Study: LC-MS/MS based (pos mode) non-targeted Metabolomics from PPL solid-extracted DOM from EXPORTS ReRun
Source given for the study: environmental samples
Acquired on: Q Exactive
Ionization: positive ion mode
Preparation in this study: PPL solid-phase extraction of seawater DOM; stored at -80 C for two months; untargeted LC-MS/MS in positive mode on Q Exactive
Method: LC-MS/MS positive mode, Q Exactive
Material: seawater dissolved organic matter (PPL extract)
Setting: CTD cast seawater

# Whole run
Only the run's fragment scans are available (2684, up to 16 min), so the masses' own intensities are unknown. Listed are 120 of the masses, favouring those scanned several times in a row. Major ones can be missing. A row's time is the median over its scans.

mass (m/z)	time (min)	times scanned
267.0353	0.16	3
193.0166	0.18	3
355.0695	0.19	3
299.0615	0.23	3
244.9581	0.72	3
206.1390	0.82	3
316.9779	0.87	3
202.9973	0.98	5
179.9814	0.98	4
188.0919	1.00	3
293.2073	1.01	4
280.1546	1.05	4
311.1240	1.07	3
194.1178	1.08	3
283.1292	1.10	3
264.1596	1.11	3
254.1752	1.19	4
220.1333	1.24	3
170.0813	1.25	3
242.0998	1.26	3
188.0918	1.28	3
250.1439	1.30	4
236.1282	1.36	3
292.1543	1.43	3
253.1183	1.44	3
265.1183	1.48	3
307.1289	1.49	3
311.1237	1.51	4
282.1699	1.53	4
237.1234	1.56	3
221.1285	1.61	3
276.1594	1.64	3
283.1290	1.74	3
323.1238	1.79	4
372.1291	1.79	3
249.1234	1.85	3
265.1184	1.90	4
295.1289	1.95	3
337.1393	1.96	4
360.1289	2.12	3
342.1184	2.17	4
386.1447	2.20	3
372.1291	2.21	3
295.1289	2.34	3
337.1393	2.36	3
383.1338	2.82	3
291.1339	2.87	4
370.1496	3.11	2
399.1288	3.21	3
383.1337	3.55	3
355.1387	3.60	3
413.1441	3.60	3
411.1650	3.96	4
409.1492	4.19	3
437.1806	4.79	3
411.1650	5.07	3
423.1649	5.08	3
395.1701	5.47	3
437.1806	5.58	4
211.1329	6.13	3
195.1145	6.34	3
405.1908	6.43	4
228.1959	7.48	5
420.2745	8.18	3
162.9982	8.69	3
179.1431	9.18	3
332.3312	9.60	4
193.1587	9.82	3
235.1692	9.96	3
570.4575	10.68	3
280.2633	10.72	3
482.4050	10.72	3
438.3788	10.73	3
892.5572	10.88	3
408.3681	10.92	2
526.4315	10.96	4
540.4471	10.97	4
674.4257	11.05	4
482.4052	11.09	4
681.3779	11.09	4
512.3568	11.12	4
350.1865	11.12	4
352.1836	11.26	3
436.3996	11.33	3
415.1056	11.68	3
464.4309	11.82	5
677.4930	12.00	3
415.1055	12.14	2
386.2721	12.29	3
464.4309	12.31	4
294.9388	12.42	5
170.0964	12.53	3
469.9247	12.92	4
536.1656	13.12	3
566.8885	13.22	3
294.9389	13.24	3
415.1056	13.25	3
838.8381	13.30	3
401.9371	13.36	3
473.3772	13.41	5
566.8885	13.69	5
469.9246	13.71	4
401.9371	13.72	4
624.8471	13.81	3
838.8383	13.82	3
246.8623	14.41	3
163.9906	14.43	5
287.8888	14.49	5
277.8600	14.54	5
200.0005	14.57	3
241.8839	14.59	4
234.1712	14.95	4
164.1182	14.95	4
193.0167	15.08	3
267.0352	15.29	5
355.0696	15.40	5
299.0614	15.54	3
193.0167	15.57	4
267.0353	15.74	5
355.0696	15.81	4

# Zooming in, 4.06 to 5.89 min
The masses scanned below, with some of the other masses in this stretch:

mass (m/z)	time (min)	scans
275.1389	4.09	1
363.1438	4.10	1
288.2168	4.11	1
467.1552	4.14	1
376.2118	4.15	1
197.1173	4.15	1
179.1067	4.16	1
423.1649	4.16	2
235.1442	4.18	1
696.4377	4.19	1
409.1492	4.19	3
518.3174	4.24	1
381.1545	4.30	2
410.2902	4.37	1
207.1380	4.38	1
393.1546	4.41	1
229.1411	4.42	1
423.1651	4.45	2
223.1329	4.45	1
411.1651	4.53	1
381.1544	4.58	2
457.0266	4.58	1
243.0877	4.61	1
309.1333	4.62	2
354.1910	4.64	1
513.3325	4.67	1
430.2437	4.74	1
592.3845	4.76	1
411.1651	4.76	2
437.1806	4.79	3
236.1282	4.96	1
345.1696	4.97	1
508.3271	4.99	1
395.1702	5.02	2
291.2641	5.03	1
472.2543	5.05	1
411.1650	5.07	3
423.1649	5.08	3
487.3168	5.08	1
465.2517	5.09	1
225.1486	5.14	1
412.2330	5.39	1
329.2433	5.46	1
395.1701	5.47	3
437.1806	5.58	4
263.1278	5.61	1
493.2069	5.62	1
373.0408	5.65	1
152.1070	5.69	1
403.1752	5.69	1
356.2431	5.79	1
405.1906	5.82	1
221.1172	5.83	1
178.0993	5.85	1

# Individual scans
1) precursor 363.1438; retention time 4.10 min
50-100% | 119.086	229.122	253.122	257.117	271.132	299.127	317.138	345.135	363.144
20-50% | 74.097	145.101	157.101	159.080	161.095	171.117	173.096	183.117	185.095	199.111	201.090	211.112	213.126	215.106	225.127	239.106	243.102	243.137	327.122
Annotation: Ion C19H23O7+, likely [M+H]+ of C19H22O7; structure open.

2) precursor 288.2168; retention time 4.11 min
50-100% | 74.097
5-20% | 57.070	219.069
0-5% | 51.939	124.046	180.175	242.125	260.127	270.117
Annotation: Best ion formula, uncertain: C15H30NO4+.
Peaks: m/z 74.097 C4H12N+; m/z 57.070 C4H9+

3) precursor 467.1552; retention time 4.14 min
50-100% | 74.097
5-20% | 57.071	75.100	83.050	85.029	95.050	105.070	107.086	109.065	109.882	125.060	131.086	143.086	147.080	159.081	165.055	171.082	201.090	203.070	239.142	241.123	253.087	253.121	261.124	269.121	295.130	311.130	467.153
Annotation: By mass alone: 143.086 C11H11+, 131.086 C10H11+, 125.060 C7H9O2+, 109.065 C7H9O+, 107.086 C8H11+, 105.070 C8H9+, 95.050 C6H7O+, 83.050 C5H7O+, 74.097 C4H12N+.

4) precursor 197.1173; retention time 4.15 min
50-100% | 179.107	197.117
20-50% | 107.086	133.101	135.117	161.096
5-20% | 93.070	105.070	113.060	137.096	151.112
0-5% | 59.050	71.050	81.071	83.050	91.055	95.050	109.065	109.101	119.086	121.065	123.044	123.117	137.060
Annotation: Putatively Loliolide (C11H16O3, [M+H]+): C1(=O)C=C2C(C)(C)CC(O)CC2(C)O1. Class: Organoheterocyclic compounds / Benzofurans.
Peaks: m/z 197.117 C11H17O3+ (precursor); m/z 179.107 C11H15O2+ (loss of H2O); m/z 161.096 C11H13O+ (loss of 2 H2O); m/z 151.112 C10H15O+ (loss of CH2O2); m/z 137.096 C9H13O+ (loss of C2H4O2); m/z 137.060 C8H9O2+ (loss of C3H8O); m/z 135.117 C10H15+ (loss of CH2O3); m/z 133.101 C10H13+ (loss of CH2O2 + H2O); m/z 123.117 C9H15+ (loss of C2H2O3); m/z 123.044 C7H7O2+ (loss of C4H10O); m/z 121.065 C8H9O+ (loss of C3H8O2); m/z 119.086 C9H11+ (loss of C2H6O3); m/z 113.060 C6H9O2+ (loss of C5H8O); m/z 109.101 C8H13+ (loss of C3H4O3); m/z 109.065 C7H9O+ (loss of C4H8O2); m/z 107.086 C8H11+ (loss of C3H6O3); m/z 105.070 C8H9+ (loss of C3H8O3); m/z 95.050 C6H7O+; m/z 93.070 C7H9+; m/z 91.055 C7H7+; m/z 83.050 C5H7O+; m/z 81.071 C6H9+

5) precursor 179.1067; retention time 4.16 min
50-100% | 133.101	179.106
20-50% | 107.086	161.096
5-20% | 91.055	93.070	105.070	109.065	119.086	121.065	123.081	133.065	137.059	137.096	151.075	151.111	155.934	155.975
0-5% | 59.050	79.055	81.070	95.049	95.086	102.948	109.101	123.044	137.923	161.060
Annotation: Elutes with scan 4, and together they fit one molecule, C11H16O3, as [M+H]+ there and [M+H-H2O]+ here. The ion is then C11H15O2+.
Chance of each structure: Loliolide, CC1(C)CC(O)CC2(C)OC(=O)C=C12 as [M+H-H2O]+: 0.19; 4a,7-dimethyl-6,8a-dihydro-5H-chromen-2-one, CC1=CC2OC(=O)C=CC2(C)CC1 as [M+H]+: 0.04; none of these: 0.77
Peaks: m/z 179.106 C11H15O2+ (precursor); m/z 161.096 C11H13O+ (loss of H2O); m/z 151.111 C10H15O+ (loss of CO); m/z 151.075 C9H11O2+ (loss of C2H4); m/z 137.096 C9H13O+ (loss of C2H2O); m/z 137.059 C8H9O2+ (loss of C3H6); m/z 133.101 C10H13+ (loss of CH2O2); m/z 133.065 C9H9O+ (loss of C2H6O); m/z 123.081 C8H11O+ (loss of C3H4O); m/z 123.044 C7H7O2+ (loss of C4H8); m/z 121.065 C8H9O+ (loss of C3H6O); m/z 119.086 C9H11+ (loss of C2H4O2); m/z 109.101 C8H13+ (loss of C3H2O2); m/z 109.065 C7H9O+ (loss of C4H6O); m/z 107.086 C8H11+ (loss of C3H4O2); m/z 105.070 C8H9+ (loss of C3H6O2); m/z 95.086 C7H11+ (loss of C4H4O2); m/z 95.049 C6H7O+ (loss of C5H8O); m/z 93.070 C7H9+ (loss of C4H6O2); m/z 91.055 C7H7+ (loss of C4H8O2); m/z 81.070 C6H9+ (loss of C5H6O2); m/z 79.055 C6H7+; m/z 59.050 C3H7O+

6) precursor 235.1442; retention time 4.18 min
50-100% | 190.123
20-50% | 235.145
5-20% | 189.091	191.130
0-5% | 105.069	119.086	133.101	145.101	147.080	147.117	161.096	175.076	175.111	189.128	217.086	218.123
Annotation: Ion C13H19N2O2+, likely [M+H]+ of C13H18N2O2; structure open.
Peaks: m/z 235.145 C13H19N2O2+ (precursor); m/z 191.130 C12H17NO+•; m/z 190.123 C12H16NO+ (loss of CH3NO); m/z 189.091 C12H13O2+ (loss of CH6N2)

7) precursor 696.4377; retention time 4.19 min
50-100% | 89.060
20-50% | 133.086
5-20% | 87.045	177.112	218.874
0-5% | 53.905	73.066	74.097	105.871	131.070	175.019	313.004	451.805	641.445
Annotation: [M+NH4]+ of C30H62O16, probably HO-PEG15-OH, OCCOCCOCCOCCOCCOCCOCCOCCOCCOCCOCCOCCOCCOCCOCCO. Likely class: Organooxygen compounds.
Chance of each structure for C30H62O16 [M+NH4]+: HO-PEG15-OH, OCCOCCOCCOCCOCCOCCOCCOCCOCCOCCOCCOCCOCCOCCOCCO: 0.88; none of these: 0.12
Peaks: m/z 177.112 C8H17O4+ (*CCOCCOCCOCCO); m/z 133.086 C6H13O3+ (*CCOCCOCCO); m/z 89.060 C4H9O2+ (*CCOCCO); m/z 87.045 C4H7O2+

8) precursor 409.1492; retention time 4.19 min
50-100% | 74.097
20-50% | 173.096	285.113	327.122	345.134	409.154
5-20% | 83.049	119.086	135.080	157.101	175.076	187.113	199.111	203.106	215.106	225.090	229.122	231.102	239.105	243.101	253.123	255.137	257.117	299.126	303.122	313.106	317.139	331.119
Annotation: Composition C20H25O9+; not identified further. A better scan would help confirm this.

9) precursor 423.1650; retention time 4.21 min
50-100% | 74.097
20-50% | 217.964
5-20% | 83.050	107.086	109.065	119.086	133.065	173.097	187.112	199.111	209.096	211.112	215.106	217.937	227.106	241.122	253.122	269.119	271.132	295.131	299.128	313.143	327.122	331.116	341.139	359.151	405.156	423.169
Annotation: Best ion formula, uncertain: C21H27O9+.
Peaks: m/z 423.169 C21H27O9+ (precursor); m/z 405.156 C21H25O8+ (loss of H2O); m/z 359.151 C20H23O6+ (loss of CH2O2 + H2O); m/z 341.139 C20H21O5+; m/z 299.128 C18H19O4+; m/z 269.119 C17H17O3+; m/z 253.122 C17H17O2+; m/z 241.122 C16H17O2+; m/z 215.106 C14H15O2+; m/z 211.112 C15H15O+; m/z 209.096 C15H13O+; m/z 199.111 C14H15O+; m/z 187.112 C13H15O+; m/z 173.097 C12H13O+; m/z 133.065 C9H9O+; m/z 119.086 C9H11+; m/z 109.065 C7H9O+; m/z 107.086 C8H11+; m/z 83.050 C5H7O+

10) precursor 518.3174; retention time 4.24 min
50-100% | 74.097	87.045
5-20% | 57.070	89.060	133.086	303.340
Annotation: Composition C22H48NO12+; not identified further. A better scan would help confirm this.
Peaks: m/z 133.086 C6H13O3+; m/z 89.060 C4H9O2+; m/z 87.045 C4H7O2+; m/z 57.070 C4H9+

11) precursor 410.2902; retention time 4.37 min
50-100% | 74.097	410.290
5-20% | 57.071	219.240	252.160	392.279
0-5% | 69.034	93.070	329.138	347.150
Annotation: Composition C23H40NO5+; not identified further.
Peaks: m/z 410.290 C23H40NO5+ (precursor); m/z 252.160 C14H22NO3+; m/z 74.097 C4H12N+; m/z 57.071 C4H9+

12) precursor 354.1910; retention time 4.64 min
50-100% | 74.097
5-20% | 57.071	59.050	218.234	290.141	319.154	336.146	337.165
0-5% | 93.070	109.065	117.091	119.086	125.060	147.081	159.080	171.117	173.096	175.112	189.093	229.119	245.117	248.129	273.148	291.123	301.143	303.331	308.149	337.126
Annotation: Composition C18H28NO6+; not identified further.
Peaks: m/z 337.165 C18H25O6+ (loss of NH3); m/z 319.154 C18H23O5+ (loss of H2O + NH3); m/z 291.123 C16H19O5+; m/z 175.112 C12H15O+; m/z 173.096 C12H13O+; m/z 59.050 C3H7O+; m/z 57.071 C4H9+

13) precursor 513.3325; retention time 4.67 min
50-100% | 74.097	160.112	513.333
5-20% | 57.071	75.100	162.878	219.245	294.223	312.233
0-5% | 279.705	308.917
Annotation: Best ion formula, uncertain: C30H45N2O5+.
Peaks: m/z 513.333 C30H45N2O5+ (precursor); m/z 312.233 C21H30NO+; m/z 294.223 C21H28N+; m/z 160.112 C11H14N+; m/z 74.097 C4H12N+; m/z 57.071 C4H9+

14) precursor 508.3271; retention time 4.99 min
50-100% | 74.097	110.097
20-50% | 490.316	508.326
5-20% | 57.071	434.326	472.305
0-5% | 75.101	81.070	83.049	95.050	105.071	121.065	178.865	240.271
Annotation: By mass alone: 110.097 C7H12N+, 74.097 C4H12N+.

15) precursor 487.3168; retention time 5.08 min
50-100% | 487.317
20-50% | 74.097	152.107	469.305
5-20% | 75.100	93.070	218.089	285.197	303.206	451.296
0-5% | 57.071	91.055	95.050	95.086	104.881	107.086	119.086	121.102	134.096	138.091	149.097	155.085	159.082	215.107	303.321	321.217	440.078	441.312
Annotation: Composition C28H43N2O5+; not identified further.
Peaks: m/z 487.317 C28H43N2O5+ (precursor); m/z 451.296 C28H39N2O3+ (loss of 2 H2O); m/z 441.312 C27H41N2O3+ (loss of CH2O2); m/z 321.217 C18H29N2O3+; m/z 285.197 C18H25N2O+; m/z 215.107 C14H15O2+; m/z 152.107 C9H14NO+; m/z 149.097 C10H13O+; m/z 138.091 C8H12NO+; m/z 134.096 C9H12N+; m/z 121.102 C9H13+; m/z 119.086 C9H11+; m/z 107.086 C8H11+; m/z 95.086 C7H11+; m/z 95.050 C6H7O+; m/z 93.070 C7H9+; m/z 91.055 C7H7+; m/z 74.097 C4H12N+; m/z 57.071 C4H9+

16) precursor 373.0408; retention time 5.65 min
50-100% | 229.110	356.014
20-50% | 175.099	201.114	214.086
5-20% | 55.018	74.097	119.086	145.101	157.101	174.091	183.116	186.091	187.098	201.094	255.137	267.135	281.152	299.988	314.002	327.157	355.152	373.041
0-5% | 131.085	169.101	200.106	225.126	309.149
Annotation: By mass alone: 145.101 C11H13+, 119.086 C9H11+, 74.097 C4H12N+, 55.018 C3H3O+.

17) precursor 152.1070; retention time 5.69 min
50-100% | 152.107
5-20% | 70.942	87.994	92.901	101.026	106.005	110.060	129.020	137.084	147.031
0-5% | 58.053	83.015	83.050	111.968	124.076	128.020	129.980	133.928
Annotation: Composition C9H14NO+; not identified further.

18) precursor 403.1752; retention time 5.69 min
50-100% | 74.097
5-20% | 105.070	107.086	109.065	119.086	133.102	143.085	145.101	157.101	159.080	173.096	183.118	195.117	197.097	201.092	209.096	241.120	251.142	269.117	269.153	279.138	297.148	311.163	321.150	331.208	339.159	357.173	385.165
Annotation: Ion C22H27O7+, likely [M+H]+ of C22H26O7; structure open. Some main peaks are unassigned, so the spectrum may be mixed.

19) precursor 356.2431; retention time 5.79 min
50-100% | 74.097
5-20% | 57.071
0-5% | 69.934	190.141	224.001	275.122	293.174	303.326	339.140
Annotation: Best ion formula, uncertain: C19H34NO5+.
Peaks: m/z 74.097 C4H12N+; m/z 57.071 C4H9+

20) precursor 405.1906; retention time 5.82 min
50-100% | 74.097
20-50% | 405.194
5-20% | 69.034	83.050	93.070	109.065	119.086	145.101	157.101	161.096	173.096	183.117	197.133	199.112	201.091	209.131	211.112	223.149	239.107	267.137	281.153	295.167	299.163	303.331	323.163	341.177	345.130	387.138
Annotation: Best ion formula, uncertain: C22H29O7+.
Chance of each structure for C22H28O7 [M+H]+: Chromolaenide, C=C1C(=O)OC2C=C(C)C(OC(C)=O)CC=C(C)CC(OC(=O)C(C)=CCO)C12: 0.18; C=C1C(=O)OC2C=C(C)CCC=C(COC(C)=O)CC(OC(=O)C3(C)OC3C)C12: 0.07; none of these: 0.75
Peaks: m/z 405.194 C22H29O7+ (precursor); m/z 341.177 C21H25O4+ (loss of CH2O2 + H2O); m/z 239.107 C16H15O2+; m/z 223.149 C17H19+; m/z 211.112 C15H15O+; m/z 201.091 C13H13O2+; m/z 199.112 C14H15O+; m/z 197.133 C15H17+; m/z 183.117 C14H15+; m/z 173.096 C12H13O+; m/z 161.096 C11H13O+; m/z 157.101 C12H13+; m/z 145.101 C11H13+; m/z 119.086 C9H11+; m/z 109.065 C7H9O+; m/z 93.070 C7H9+; m/z 83.050 C5H7O+; m/z 69.034 C4H5O+

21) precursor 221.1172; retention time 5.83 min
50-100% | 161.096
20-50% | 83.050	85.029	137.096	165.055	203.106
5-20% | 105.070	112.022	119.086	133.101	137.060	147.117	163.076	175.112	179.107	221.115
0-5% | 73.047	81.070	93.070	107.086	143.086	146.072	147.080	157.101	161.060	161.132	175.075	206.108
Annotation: Ion C13H17O3+, likely [M+H]+ of C13H16O3; structure open.
Peaks: m/z 203.106 C13H15O2+ (loss of H2O); m/z 179.107 C11H15O2+ (loss of C2H2O); m/z 175.112 C12H15O+ (loss of CH2O2); m/z 165.055 C9H9O3+ (loss of C4H8); m/z 163.076 C10H11O2+ (loss of C3H6O); m/z 161.096 C11H13O+ (loss of C2H4O2); m/z 161.060 C10H9O2+ (loss of C3H8O); m/z 157.101 C12H13+ (loss of CH2O2 + H2O); m/z 147.117 C11H15+ (loss of C2H2O3); m/z 147.080 C10H11O+ (loss of C3H6O2); m/z 137.096 C9H13O+ (loss of C4H4O2); m/z 137.060 C8H9O2+ (loss of C5H8O); m/z 133.101 C10H13+ (loss of C3H4O3); m/z 119.086 C9H11+; m/z 107.086 C8H11+; m/z 105.070 C8H9+; m/z 85.029 C4H5O2+; m/z 83.050 C5H7O+

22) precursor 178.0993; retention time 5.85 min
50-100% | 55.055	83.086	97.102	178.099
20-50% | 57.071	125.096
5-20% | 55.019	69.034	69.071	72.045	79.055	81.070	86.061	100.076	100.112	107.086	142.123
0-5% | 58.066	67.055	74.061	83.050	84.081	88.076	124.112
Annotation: Ion C8H17ClNO+, likely [M+H]+ of C8H16ClNO; structure open.
Chance of each structure for C8H16ClNO [M+H]+: 8-chlorooctanamide, NC(=O)CCCCCCCCl: 0.34; 3-chlorooctanamide, CCCCCC(Cl)CC(N)=O: 0.06; none of these: 0.60
Peaks: m/z 178.099 C8H17ClNO+ (precursor); m/z 142.123 C8H16NO+ (loss of HCl); m/z 100.112 C6H14N+ (loss of C2H3ClO); m/z 100.076 C5H10NO+ (loss of C3H7Cl); m/z 97.102 C7H13+ (loss of CH4ClNO); m/z 88.076 C4H10NO+ (loss of C4H7Cl); m/z 86.061 C4H8NO+ (loss of C4H9Cl); m/z 83.086 C6H11+ (loss of C2H6ClNO); m/z 83.050 C5H7O+; m/z 81.070 C6H9+; m/z 79.055 C6H7+; m/z 72.045 C3H6NO+; m/z 69.071 C5H9+; m/z 69.034 C4H5O+; m/z 67.055 C5H7+; m/z 57.071 C4H9+; m/z 55.055 C4H7+; m/z 55.019 C3H3O+

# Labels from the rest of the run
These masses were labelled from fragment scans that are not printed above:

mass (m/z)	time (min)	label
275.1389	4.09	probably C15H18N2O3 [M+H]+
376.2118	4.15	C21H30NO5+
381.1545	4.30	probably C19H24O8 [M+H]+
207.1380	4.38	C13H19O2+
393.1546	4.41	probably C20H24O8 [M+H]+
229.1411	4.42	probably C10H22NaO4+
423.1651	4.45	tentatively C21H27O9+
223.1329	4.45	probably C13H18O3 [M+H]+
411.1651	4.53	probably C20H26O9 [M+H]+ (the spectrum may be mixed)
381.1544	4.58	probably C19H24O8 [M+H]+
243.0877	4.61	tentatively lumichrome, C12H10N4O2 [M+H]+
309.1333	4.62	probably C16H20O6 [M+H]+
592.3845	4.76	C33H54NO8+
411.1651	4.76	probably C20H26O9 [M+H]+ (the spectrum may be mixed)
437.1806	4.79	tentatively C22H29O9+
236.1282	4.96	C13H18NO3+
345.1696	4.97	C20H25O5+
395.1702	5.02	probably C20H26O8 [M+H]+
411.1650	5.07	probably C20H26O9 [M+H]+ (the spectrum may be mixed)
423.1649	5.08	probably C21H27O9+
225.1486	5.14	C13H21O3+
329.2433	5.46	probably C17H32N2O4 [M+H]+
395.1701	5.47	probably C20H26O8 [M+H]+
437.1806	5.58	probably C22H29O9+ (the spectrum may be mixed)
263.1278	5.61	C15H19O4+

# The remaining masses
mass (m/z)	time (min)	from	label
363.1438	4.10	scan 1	probably C19H22O7 [M+H]+
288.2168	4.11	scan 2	tentatively C15H30NO4+
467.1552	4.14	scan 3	unknown
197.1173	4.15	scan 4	putatively Loliolide, C11H16O3 [M+H]+
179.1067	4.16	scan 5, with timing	probably [M+H-H2O]+ of the molecule that gives 197.1173 (putatively Loliolide)
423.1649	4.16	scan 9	tentatively C21H27O9+
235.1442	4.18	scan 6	probably C13H18N2O2 [M+H]+
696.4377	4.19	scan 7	likely HO-PEG15-OH, C30H62O16 [M+NH4]+, usually a lab contaminant
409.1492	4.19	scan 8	probably C20H25O9+
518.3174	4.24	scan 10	probably C22H48NO12+
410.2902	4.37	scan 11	C23H40NO5+
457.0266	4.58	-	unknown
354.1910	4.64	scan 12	C18H28NO6+
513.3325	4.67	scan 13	tentatively C30H45N2O5+
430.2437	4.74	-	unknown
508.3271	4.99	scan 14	unknown
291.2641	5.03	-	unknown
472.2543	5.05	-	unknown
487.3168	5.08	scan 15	C28H43N2O5+
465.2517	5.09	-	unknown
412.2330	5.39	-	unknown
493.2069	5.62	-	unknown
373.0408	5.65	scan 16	unknown
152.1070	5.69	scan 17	probably C9H14NO+
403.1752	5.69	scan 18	probably C22H26O7 [M+H]+ (the spectrum may be mixed)
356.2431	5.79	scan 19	tentatively C19H34NO5+
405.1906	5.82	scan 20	tentatively C22H29O7+
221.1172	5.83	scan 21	probably C13H16O3 [M+H]+
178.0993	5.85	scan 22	probably C8H16ClNO [M+H]+

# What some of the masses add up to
- At 4.15 min, 2 masses probably come from one molecule, putatively Loliolide (C11H16O3): 197.1173 [M+H]+ and 179.1067 [M+H-H2O]+.